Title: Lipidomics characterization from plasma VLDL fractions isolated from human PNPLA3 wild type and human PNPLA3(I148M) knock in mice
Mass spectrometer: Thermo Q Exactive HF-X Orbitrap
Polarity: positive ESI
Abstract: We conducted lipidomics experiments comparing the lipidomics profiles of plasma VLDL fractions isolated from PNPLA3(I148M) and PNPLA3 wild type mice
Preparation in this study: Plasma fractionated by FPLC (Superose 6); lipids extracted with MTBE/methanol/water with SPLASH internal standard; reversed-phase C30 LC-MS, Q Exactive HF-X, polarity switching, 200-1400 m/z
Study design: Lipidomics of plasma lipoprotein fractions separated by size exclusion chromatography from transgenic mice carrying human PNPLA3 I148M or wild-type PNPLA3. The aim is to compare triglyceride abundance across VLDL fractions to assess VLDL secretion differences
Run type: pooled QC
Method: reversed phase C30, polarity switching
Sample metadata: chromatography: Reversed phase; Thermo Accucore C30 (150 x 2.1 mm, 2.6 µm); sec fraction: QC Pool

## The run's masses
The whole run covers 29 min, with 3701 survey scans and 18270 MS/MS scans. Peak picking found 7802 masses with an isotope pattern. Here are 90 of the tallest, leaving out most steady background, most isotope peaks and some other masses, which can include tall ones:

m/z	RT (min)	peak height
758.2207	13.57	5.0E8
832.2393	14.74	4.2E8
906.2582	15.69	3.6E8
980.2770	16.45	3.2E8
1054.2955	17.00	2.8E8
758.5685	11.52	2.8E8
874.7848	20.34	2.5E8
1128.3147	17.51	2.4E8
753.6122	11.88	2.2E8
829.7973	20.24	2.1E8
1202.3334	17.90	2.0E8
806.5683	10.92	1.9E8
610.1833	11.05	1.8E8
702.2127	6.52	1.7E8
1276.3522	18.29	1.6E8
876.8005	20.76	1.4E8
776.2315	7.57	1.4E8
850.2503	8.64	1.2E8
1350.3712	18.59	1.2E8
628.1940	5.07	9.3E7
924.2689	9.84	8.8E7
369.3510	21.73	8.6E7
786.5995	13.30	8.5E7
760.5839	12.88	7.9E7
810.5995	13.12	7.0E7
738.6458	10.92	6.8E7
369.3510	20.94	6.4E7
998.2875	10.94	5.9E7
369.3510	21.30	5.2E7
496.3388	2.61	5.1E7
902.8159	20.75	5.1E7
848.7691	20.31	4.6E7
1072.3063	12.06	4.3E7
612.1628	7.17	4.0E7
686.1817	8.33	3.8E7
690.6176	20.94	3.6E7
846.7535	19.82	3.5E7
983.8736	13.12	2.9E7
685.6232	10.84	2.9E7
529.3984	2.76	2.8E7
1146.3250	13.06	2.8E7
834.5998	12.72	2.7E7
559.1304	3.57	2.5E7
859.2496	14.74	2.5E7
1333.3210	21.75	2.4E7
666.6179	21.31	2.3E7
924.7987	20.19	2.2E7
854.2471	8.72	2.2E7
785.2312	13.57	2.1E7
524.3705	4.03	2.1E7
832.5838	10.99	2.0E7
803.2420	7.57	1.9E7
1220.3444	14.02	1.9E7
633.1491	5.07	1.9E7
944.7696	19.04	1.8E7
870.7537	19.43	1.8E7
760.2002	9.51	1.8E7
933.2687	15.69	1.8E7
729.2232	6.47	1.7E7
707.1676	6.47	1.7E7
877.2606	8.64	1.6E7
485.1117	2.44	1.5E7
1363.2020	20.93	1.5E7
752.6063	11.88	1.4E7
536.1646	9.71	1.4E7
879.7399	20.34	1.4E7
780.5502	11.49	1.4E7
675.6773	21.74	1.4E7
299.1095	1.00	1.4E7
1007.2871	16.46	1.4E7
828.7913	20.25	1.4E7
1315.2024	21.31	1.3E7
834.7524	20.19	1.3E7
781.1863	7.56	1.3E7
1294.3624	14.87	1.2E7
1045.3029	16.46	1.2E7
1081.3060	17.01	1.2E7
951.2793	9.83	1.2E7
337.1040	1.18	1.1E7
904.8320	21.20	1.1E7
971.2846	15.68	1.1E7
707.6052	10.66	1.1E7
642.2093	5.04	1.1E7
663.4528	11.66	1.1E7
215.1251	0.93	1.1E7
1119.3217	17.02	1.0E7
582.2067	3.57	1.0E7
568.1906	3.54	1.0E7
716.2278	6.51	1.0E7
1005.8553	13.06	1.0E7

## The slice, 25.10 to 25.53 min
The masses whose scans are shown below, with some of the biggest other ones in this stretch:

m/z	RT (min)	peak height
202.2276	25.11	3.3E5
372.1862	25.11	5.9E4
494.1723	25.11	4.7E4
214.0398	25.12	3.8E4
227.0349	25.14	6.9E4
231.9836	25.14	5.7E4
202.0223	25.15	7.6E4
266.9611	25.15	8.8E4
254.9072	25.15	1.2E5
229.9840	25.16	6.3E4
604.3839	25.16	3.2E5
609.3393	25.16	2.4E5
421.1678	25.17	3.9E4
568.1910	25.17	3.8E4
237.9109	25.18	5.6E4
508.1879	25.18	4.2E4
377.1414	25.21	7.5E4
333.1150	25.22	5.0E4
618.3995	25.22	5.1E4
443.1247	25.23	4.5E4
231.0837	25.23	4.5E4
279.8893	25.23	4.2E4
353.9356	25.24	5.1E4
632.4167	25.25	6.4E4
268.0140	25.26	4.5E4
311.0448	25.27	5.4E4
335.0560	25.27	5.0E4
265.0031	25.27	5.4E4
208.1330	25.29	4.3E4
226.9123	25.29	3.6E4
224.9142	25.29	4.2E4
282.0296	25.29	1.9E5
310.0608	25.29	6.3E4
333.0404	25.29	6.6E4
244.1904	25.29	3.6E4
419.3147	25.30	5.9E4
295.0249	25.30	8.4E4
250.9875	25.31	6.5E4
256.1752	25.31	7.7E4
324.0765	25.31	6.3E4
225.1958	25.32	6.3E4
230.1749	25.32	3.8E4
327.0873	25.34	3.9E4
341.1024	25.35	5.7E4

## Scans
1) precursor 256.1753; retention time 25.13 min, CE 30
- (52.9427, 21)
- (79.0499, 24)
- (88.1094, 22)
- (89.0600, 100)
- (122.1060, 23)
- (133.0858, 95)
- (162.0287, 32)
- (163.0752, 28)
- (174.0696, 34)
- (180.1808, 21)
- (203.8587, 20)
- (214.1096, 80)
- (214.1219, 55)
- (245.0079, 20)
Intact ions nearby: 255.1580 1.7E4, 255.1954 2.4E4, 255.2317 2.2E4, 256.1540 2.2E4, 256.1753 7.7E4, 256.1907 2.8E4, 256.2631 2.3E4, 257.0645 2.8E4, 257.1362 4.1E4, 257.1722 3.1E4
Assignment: Ion formula C10H26NO6+; adduct and structure open. Another ion of the same compound would help confirm this. Much of the strong signal is not assigned to this ion. The spectrum may be mixed.

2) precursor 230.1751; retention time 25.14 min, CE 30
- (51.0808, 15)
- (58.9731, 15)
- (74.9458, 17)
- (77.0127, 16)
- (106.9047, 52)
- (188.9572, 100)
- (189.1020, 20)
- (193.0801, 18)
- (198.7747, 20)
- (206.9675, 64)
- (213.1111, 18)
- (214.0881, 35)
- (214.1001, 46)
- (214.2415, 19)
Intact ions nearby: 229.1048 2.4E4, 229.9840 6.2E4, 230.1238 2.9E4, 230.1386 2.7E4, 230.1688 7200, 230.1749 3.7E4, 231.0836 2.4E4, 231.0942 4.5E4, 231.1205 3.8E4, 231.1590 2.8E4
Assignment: Tentative composition C12H24NO3+. This scan alone may not settle the call. Much of the strong signal is not assigned to this ion. The spectrum may be mixed.

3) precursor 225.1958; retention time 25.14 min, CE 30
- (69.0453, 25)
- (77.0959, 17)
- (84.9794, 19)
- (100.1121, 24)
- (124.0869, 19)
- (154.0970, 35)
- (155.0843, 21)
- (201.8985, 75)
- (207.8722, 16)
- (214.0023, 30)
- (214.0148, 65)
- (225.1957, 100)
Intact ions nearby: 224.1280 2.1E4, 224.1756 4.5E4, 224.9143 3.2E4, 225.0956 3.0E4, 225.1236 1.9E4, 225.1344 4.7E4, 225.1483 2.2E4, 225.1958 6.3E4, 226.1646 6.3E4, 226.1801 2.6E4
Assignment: Fragments with one fitting formula: 100.1121 C6H14N+, 69.0453 C3H5N2+. The spectrum may be mixed.

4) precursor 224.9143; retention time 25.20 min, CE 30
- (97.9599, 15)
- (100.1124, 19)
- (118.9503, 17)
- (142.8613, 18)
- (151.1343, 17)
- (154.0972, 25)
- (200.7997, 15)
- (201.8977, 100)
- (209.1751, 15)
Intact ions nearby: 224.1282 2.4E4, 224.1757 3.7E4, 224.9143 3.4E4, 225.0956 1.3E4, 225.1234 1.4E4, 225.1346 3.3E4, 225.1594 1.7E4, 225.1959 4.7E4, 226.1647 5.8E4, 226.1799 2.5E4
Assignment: Likely inorganic or metal-containing ion. The spectrum may be mixed.

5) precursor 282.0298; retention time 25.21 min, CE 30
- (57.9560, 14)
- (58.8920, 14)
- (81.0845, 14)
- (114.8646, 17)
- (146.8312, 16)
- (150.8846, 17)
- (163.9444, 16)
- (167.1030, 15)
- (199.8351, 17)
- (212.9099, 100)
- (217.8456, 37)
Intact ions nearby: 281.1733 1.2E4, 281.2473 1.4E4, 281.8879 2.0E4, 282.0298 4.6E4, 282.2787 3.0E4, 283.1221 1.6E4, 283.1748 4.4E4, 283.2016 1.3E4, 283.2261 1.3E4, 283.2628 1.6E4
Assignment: Likely inorganic or metal-containing ion. The spectrum may be mixed.

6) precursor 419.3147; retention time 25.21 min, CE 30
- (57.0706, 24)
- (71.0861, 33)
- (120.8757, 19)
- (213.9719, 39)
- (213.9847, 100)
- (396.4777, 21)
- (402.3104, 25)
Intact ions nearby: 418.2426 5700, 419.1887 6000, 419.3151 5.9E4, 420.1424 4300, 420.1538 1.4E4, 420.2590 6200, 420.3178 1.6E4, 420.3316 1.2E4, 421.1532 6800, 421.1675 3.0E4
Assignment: Tentative composition C26H43O4+. Much of the strong signal is not assigned to this ion.

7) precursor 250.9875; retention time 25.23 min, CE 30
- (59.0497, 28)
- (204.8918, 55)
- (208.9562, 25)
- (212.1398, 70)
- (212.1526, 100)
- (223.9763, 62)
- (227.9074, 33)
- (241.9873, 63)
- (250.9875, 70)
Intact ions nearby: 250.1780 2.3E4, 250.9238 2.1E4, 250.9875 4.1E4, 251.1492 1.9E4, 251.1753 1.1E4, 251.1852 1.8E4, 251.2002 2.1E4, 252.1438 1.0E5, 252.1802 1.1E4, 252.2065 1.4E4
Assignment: Losses from the precursor: HCN to 223.9763. The spectrum may be mixed.

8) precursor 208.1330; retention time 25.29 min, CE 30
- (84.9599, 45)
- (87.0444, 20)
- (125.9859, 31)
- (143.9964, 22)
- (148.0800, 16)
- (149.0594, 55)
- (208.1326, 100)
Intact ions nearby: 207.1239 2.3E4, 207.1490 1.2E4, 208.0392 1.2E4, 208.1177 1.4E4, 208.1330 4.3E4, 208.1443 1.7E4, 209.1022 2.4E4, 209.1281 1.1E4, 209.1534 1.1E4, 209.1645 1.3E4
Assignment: Tentative composition C12H18NO2+. This scan alone may not settle the call. The spectrum may be mixed.

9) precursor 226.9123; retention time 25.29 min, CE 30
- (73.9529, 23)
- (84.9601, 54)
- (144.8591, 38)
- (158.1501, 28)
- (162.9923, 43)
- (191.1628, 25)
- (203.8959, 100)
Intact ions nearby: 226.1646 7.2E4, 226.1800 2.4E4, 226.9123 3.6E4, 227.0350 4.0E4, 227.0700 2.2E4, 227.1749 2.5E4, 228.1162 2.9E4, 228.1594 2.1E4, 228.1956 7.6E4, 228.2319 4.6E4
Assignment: Likely inorganic or metal-containing ion. The spectrum may be mixed.

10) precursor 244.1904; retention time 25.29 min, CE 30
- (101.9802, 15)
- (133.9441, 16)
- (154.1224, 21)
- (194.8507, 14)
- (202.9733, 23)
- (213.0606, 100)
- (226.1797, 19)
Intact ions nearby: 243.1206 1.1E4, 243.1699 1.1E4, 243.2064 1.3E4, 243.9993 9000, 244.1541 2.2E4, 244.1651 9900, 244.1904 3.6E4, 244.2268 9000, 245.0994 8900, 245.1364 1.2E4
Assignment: Tentative composition C13H26NO3+. Much of the strong signal is not assigned to this ion. The spectrum may be mixed.

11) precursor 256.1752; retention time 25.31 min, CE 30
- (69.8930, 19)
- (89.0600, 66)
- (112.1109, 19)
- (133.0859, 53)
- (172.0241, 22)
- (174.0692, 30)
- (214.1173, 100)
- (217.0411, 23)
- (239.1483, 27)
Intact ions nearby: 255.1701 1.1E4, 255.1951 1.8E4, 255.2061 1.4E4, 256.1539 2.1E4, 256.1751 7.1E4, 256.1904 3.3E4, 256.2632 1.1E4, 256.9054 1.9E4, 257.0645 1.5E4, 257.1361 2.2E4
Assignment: Tentative composition C10H26NO6+. This spectrum alone may not be enough to confirm it. The spectrum may be mixed.

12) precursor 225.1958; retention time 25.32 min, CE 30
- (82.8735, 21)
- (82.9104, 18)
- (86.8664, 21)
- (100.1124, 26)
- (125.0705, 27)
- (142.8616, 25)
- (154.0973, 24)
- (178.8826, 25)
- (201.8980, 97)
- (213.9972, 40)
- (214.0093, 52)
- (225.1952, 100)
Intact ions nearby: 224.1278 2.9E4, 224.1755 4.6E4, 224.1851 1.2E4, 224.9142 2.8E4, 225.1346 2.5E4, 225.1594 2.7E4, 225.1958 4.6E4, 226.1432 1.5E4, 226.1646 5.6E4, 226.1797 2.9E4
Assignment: Fragments with one fitting formula: 100.1124 C6H14N+. The spectrum may be mixed.

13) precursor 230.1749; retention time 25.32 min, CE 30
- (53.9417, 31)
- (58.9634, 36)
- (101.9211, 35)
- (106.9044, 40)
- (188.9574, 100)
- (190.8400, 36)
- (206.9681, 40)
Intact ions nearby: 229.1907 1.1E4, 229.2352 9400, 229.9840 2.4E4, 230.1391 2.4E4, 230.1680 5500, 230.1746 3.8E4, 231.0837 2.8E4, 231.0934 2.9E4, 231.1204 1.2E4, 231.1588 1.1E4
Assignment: Tentative composition C12H24NO3+. Much of the strong signal is not assigned to this ion. The spectrum may be mixed.

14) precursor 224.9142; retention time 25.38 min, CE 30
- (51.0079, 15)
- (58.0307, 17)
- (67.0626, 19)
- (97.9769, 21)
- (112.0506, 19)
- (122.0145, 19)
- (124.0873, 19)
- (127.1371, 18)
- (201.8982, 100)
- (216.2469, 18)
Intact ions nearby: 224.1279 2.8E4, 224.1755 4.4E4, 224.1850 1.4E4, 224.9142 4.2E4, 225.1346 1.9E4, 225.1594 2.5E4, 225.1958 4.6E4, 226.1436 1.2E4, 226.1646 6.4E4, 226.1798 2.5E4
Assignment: Unknown. The spectrum may be mixed.

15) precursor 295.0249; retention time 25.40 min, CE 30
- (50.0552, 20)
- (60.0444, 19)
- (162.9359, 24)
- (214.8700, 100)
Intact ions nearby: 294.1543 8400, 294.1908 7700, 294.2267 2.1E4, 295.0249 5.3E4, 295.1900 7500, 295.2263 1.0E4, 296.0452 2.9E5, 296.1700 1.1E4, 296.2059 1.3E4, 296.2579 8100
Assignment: Likely inorganic or metal-containing ion.

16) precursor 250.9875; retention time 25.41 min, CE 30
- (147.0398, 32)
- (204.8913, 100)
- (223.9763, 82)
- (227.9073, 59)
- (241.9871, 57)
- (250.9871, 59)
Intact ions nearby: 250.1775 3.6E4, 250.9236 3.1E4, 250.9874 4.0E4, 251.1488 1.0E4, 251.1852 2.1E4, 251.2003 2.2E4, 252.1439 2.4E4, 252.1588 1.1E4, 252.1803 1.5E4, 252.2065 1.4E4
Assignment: Likely inorganic or metal-containing ion. The spectrum may be mixed.

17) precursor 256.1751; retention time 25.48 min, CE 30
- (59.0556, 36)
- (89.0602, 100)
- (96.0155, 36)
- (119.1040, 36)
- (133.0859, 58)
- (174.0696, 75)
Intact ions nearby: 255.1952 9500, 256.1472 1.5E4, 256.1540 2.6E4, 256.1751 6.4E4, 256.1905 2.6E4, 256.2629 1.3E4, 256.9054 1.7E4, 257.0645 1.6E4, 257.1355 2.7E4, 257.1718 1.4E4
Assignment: Tentatively pentaethylene glycol, OCCOCCOCCOCCOCCO (C10H22O6, [M+NH4]+). The spectrum may be mixed.

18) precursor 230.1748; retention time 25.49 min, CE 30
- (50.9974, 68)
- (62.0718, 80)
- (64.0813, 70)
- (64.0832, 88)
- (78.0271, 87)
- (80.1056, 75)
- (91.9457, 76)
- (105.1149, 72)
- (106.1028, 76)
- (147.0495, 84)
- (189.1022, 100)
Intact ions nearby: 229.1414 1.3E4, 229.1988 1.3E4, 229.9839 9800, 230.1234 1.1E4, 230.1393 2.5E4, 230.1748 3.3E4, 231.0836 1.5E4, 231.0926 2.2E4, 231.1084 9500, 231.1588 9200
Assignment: Tentative composition C12H24NO3+. Much of the strong signal is not assigned to this ion. The spectrum may be mixed.

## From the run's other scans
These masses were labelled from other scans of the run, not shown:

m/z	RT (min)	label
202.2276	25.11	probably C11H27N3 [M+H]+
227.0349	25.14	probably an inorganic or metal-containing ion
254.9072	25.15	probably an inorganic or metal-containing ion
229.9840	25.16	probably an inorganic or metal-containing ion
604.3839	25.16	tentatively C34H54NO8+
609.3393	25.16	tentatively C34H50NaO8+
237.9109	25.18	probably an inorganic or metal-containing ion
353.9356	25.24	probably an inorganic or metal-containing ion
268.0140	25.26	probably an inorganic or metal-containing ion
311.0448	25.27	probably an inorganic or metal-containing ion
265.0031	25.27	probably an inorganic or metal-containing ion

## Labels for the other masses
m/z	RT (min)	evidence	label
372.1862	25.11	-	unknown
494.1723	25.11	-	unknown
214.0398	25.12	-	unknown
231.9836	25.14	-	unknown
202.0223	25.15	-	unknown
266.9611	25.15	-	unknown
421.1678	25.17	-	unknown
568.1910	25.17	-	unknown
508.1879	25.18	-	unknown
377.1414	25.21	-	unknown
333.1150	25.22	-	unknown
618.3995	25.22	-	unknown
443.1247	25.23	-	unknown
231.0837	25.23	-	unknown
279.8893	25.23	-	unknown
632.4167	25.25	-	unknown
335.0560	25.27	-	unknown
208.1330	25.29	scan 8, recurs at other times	tentatively C12H18NO2+ (the spectrum may be mixed) (perhaps background, or a peak's tail)
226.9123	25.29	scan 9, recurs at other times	probably an inorganic or metal-containing ion (perhaps background, or a peak's tail)
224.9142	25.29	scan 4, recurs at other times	probably an inorganic or metal-containing ion (perhaps background, or a peak's tail)
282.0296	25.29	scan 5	probably an inorganic or metal-containing ion
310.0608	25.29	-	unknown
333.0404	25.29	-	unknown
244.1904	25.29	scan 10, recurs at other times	tentatively C13H26NO3+ (the spectrum may be mixed) (perhaps background, or a peak's tail)
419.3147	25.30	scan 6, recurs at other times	tentatively C26H43O4+ (the spectrum may be mixed) (perhaps background, or a peak's tail)
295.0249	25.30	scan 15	probably an inorganic or metal-containing ion
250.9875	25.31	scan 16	probably an inorganic or metal-containing ion
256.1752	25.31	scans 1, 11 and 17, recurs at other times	tentatively pentaethylene glycol, C10H22O6 [M+NH4]+ (the spectrum may be mixed), usually a lab contaminant (perhaps background, or a peak's tail)
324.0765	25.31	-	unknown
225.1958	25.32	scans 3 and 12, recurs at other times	unknown (perhaps background, or a peak's tail)
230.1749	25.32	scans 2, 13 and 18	tentatively C12H24NO3+ (the spectrum may be mixed)
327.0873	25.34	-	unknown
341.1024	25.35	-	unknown